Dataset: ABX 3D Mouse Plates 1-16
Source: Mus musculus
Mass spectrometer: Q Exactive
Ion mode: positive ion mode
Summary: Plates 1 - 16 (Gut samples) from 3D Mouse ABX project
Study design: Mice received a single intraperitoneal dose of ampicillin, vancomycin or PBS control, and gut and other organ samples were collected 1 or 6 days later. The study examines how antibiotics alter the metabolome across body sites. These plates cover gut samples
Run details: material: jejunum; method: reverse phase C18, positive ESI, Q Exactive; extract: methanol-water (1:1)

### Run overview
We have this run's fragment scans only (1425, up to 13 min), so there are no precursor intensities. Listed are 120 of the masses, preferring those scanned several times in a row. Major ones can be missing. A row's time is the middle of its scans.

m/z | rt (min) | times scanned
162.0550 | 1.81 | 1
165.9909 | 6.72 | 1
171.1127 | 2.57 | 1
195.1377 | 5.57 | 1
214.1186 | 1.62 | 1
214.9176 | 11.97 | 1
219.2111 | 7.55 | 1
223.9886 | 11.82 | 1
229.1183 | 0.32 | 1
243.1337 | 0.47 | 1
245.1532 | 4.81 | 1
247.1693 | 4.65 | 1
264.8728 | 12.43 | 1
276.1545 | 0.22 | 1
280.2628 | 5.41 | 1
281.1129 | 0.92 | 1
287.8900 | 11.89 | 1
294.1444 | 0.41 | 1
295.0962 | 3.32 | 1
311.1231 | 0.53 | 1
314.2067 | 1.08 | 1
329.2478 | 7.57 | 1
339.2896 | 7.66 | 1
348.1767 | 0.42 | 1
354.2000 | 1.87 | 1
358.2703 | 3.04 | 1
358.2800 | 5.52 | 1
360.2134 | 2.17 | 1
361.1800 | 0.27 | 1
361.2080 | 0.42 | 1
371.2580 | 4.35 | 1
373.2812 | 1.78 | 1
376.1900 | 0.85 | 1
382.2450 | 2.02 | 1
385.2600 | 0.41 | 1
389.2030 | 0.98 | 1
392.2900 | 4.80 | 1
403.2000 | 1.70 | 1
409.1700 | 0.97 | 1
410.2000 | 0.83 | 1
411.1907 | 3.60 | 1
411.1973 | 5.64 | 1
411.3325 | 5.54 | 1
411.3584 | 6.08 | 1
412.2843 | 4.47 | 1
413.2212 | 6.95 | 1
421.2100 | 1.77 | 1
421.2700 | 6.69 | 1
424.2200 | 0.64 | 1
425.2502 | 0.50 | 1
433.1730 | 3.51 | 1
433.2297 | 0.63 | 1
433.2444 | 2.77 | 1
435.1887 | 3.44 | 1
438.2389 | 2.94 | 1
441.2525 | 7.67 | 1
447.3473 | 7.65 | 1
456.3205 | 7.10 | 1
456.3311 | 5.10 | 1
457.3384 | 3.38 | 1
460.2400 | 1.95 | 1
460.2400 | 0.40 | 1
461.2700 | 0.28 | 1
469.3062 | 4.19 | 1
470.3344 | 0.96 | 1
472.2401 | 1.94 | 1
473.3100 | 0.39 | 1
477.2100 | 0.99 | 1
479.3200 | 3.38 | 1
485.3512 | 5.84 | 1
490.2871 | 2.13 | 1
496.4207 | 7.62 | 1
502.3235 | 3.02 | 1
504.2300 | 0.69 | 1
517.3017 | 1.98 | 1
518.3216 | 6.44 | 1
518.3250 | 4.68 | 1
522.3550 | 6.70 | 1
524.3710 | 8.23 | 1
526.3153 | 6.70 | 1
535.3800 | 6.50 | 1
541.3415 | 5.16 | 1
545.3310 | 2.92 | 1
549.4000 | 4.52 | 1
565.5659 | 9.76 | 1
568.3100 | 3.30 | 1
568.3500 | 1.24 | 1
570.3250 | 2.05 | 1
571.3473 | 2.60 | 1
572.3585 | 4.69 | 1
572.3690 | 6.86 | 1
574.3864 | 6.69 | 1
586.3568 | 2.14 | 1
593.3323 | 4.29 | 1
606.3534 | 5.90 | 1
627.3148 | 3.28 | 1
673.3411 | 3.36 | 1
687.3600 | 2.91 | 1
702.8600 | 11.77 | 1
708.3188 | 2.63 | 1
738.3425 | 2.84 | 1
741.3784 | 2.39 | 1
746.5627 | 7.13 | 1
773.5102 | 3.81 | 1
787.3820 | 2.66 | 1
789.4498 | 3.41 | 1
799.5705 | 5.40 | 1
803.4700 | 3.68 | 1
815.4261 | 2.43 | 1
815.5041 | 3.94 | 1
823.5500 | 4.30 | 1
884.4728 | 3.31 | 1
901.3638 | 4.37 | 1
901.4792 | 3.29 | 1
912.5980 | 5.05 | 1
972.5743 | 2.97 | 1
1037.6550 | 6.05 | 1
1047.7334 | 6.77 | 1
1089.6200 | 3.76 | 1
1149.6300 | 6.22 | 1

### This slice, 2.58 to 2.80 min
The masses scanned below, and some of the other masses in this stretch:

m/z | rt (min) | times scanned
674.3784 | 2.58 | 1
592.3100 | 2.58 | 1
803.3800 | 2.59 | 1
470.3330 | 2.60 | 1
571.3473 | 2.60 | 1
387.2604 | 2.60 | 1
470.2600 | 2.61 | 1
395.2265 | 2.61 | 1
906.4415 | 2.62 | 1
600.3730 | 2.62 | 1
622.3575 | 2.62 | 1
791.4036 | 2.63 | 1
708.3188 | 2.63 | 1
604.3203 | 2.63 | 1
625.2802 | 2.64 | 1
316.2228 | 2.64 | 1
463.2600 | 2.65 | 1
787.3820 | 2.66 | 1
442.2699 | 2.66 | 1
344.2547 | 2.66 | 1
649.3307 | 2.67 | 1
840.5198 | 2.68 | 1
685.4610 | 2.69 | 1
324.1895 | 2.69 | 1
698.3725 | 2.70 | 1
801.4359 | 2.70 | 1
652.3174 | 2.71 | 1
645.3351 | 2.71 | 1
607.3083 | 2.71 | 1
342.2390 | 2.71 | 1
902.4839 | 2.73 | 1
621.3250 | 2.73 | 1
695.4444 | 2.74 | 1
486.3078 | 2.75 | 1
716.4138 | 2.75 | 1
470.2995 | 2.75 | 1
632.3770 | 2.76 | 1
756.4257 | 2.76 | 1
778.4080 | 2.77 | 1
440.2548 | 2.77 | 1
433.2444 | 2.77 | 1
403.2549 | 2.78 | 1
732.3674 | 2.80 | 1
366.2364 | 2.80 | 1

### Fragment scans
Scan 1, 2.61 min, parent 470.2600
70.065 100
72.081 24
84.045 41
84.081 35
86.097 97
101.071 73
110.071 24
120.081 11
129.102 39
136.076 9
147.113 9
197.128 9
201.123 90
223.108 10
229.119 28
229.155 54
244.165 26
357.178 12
Best ion formula, uncertain: C21H36N5O7+. This scan alone may not settle the call. Confidence 0.72.

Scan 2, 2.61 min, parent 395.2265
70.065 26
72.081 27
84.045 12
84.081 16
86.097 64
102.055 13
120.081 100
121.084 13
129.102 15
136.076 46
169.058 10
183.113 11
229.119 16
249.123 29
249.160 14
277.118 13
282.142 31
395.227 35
Best ion formula, uncertain: C17H32N4NaO5+. Confidence 0.52.

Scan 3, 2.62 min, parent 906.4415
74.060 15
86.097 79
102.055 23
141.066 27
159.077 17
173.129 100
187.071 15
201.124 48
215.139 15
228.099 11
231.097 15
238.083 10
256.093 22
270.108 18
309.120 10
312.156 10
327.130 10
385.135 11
Best ion formula, uncertain: C37H64N9O17+. Confidence 0.80.

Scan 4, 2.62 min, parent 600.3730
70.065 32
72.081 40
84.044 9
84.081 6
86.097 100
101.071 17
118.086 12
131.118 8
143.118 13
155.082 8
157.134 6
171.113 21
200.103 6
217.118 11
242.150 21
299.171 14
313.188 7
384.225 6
C27H50N7O8+; most likely C27H49N7O8 as [M+H]+. No structure assigned. Confidence 0.75.

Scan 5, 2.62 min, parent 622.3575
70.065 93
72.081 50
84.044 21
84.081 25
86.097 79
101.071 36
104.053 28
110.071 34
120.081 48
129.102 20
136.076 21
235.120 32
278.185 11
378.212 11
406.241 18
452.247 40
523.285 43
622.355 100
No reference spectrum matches. No formula scored well. Low-mass fragments fit 120.081 C8H10N+, 101.071 C4H9N2O+, 86.097 C5H12N+, 72.081 C4H10N+, 70.065 C4H8N+. Often a marker: 120.081 (phenylalanine immonium), 86.097 (leucine or isoleucine immonium), 70.065 (proline immonium); isomers are possible.

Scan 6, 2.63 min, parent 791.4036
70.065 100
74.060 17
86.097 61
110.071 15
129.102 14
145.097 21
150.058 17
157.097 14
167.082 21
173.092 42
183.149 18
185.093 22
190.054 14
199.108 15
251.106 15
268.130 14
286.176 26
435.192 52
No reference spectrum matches. No formula scored well. Low-mass fragments fit 173.092 C7H13N2O3+, 167.082 C8H11N2O2+, 145.097 C6H13N2O2+, 86.097 C5H12N+, 70.065 C4H8N+. Often a marker: 86.097 (leucine or isoleucine immonium), 70.065 (proline immonium); isomers are possible.

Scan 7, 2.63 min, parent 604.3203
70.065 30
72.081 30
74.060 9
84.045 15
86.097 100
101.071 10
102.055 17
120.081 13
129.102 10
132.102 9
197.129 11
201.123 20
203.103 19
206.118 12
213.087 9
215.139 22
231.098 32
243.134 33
C26H46N5O11+; most likely C26H45N5O11 as [M+H]+. No structure assigned. Confidence 0.80.

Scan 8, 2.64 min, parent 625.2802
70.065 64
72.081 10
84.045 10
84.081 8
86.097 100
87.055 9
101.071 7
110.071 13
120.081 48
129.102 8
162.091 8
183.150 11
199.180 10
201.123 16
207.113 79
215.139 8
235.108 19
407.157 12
Best ion formula, uncertain: C25H42N6NaO11+. Another ion of the same compound would help confirm this. Confidence 0.67.

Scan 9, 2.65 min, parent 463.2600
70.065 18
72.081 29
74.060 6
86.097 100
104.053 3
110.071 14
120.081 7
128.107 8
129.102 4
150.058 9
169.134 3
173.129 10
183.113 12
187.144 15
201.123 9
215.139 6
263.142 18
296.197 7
C20H39N4O6S+; most likely C20H38N4O6S as [M+H]+. No structure assigned. Confidence 0.80.

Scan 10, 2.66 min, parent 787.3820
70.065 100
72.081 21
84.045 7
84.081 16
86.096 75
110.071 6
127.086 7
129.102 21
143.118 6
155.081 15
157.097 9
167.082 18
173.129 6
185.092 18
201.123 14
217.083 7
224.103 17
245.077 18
C33H55N8O14+; most likely C33H54N8O14 as [M+H]+. No structure assigned. Confidence 0.75.

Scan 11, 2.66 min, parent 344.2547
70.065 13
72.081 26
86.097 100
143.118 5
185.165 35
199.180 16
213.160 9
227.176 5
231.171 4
[M+H]+ of C17H33N3O4; a weak lead is Val-Leu-Ile, CCC(C)C(NC(=O)C(CC(C)C)NC(=O)C(N)C(C)C)C(=O)O or something close to it. Confidence 0.51. Likely class: Polypeptides.

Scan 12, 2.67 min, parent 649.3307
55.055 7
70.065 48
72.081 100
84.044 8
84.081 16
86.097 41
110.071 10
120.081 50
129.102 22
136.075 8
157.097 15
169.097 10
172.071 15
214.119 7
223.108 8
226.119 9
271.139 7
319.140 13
C29H45N8O9+; most likely C29H44N8O9 as [M+H]+. No structure assigned. Confidence 0.83.

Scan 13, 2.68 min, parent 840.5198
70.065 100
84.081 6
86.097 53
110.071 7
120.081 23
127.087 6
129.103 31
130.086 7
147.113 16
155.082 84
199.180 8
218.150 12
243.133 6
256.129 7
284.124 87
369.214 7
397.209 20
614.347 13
C39H70N9O11+; most likely C39H69N9O11 as [M+H]+. No structure assigned. Confidence 0.75.

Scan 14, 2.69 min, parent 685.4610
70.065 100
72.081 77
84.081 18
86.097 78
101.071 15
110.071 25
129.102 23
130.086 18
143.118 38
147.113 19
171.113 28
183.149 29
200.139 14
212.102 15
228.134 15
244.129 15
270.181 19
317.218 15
Best ion formula, uncertain: C32H61N8O8+. Confidence 0.69.

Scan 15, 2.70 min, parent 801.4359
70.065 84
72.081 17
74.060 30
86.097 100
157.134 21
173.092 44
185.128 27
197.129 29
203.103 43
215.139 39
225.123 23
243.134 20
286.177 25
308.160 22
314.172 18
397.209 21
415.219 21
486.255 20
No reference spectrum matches. No formula scored well. Low-mass fragments fit 173.092 C7H13N2O3+, 157.134 C8H17N2O+, 86.097 C5H12N+, 74.060 C3H8NO+, 70.065 C4H8N+. Often a marker: 86.097 (leucine or isoleucine immonium), 70.065 (proline immonium); isomers are possible.

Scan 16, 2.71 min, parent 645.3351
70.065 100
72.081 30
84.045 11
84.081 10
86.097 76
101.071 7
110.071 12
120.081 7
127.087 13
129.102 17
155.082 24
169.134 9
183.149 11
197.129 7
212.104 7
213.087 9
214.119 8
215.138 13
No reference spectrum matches. No formula scored well. Low-mass fragments fit 155.082 C7H11N2O2+, 127.087 C6H11N2O+, 86.097 C5H12N+, 72.081 C4H10N+, 70.065 C4H8N+. Often a marker: 86.097 (leucine or isoleucine immonium), 70.065 (proline immonium); isomers are possible.

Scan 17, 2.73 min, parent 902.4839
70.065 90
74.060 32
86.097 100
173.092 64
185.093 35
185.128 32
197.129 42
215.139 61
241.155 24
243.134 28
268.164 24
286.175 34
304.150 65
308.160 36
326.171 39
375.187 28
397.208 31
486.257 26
Best ion formula, uncertain: C39H68N9O15+. Confidence 0.66.

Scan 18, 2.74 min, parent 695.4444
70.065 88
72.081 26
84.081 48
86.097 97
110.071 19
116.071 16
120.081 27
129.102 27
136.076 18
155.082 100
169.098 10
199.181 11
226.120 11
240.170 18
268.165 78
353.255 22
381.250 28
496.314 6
C33H59N8O8+; most likely C33H58N8O8 as [M+H]+. No structure assigned. Confidence 0.77.

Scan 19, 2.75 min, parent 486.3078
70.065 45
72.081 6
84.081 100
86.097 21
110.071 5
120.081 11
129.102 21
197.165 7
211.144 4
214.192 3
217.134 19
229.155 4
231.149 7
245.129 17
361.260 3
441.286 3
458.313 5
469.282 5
C26H40N5O4+; most likely C26H39N5O4 as [M+H]+. No structure assigned. Confidence 0.80. Likely class: Carboxylic acids and derivatives.
Candidates for C26H39N5O4 [M+H]+, with the chance of each:
- 0.08 CC(C)CC1NC(=O)C(CCCCN)NC(=O)C(Cc2ccccc2)NC(=O)C2CCCN2C1=O (in silico)
- 0.06 CCC(C)C1NC(=O)C(CCCCN)NC(=O)C(Cc2ccccc2)NC(=O)C2CCCN2C1=O (in silico)
- 0.86 other

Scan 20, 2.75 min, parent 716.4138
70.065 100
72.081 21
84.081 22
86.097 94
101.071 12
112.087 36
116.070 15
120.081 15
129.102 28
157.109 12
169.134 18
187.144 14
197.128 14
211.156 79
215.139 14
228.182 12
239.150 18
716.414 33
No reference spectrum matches. No formula scored well. Low-mass fragments fit 112.087 C5H10N3+, 86.097 C5H12N+, 84.081 C5H10N+, 72.081 C4H10N+, 70.065 C4H8N+. Often a marker: 86.097 (leucine or isoleucine immonium), 84.081 (lysine or pipecolate immonium), 70.065 (proline immonium); isomers are possible.

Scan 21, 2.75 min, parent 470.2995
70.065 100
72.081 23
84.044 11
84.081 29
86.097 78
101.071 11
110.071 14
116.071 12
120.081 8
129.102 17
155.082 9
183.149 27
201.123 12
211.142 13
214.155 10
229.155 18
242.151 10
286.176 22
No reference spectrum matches. No formula scored well. Low-mass fragments fit 110.071 C5H8N3+, 86.097 C5H12N+, 84.081 C5H10N+, 72.081 C4H10N+, 70.065 C4H8N+. Often a marker: 86.097 (leucine or isoleucine immonium), 84.081 (lysine or pipecolate immonium), 70.065 (proline immonium); isomers are possible.

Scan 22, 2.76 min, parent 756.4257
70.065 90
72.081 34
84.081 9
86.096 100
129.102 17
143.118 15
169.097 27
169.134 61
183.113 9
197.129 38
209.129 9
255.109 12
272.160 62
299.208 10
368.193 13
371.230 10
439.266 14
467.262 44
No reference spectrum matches. No formula scored well. Low-mass fragments fit 169.134 C9H17N2O+, 169.097 C8H13N2O2+, 86.096 C5H12N+, 72.081 C4H10N+, 70.065 C4H8N+. Often a marker: 86.096 (leucine or isoleucine immonium), 70.065 (proline immonium); isomers are possible.

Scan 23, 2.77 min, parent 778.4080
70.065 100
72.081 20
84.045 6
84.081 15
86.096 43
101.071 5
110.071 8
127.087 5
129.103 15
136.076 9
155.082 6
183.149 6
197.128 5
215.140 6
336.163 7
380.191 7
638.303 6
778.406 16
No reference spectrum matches. No formula scored well. Low-mass fragments fit 136.076 C8H10NO+, 86.096 C5H12N+, 84.081 C5H10N+, 72.081 C4H10N+, 70.065 C4H8N+. Often a marker: 86.096 (leucine or isoleucine immonium), 70.065 (proline immonium); isomers are possible.

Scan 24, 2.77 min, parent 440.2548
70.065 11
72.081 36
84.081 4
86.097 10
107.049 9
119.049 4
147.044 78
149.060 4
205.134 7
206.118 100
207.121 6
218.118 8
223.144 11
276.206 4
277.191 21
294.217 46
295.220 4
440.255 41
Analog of Dicoumaroyl Spermidine (O=C(C=Cc1ccc(O)cc1)NCCCCNCCCNC(=O)C=Cc1ccc(O)cc1); mass difference +2.0157, +H2. So [M+H]+ of C25H33N3O4. The scaffold is a hypothesis.

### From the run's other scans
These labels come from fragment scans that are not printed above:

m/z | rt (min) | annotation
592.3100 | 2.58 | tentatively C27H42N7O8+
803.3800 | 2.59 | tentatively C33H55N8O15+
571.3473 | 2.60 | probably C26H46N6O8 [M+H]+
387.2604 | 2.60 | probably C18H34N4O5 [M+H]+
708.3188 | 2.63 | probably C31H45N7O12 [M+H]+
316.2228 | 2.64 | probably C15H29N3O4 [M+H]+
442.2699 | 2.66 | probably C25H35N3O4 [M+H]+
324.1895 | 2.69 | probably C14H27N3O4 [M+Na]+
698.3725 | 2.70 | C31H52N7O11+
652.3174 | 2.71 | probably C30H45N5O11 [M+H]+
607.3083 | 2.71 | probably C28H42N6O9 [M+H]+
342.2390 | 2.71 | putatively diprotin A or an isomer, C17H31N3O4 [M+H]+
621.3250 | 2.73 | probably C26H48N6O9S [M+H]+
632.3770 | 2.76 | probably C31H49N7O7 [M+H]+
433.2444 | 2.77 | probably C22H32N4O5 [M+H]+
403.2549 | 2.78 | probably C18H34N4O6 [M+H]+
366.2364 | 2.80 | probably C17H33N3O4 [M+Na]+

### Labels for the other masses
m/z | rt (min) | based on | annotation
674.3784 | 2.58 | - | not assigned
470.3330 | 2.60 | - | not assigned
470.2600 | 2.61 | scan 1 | tentatively C21H36N5O7+
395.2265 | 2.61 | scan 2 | tentatively C17H32N4NaO5+
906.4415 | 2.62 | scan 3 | tentatively C37H64N9O17+
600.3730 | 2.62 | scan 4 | probably C27H49N7O8 [M+H]+
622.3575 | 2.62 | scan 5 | not assigned
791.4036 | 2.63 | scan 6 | not assigned
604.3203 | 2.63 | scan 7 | probably C26H45N5O11 [M+H]+
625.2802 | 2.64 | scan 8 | tentatively C25H42N6NaO11+
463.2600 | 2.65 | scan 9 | probably C20H38N4O6S [M+H]+
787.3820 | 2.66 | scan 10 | probably C33H54N8O14 [M+H]+
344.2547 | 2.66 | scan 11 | tentatively Val-Leu-Ile or an isomer, C17H33N3O4 [M+H]+
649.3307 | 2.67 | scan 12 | probably C29H44N8O9 [M+H]+
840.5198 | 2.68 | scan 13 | probably C39H69N9O11 [M+H]+
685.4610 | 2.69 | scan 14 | tentatively C32H61N8O8+
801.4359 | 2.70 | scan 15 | not assigned
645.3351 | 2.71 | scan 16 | not assigned
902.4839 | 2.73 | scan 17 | tentatively C39H68N9O15+
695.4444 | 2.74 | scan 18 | probably C33H58N8O8 [M+H]+
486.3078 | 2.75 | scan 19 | probably C26H39N5O4 [M+H]+
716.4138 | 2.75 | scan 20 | not assigned
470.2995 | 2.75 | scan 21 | not assigned
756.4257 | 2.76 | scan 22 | not assigned
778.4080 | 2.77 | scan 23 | not assigned
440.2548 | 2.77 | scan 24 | probably C25H33N3O4 [M+H]+
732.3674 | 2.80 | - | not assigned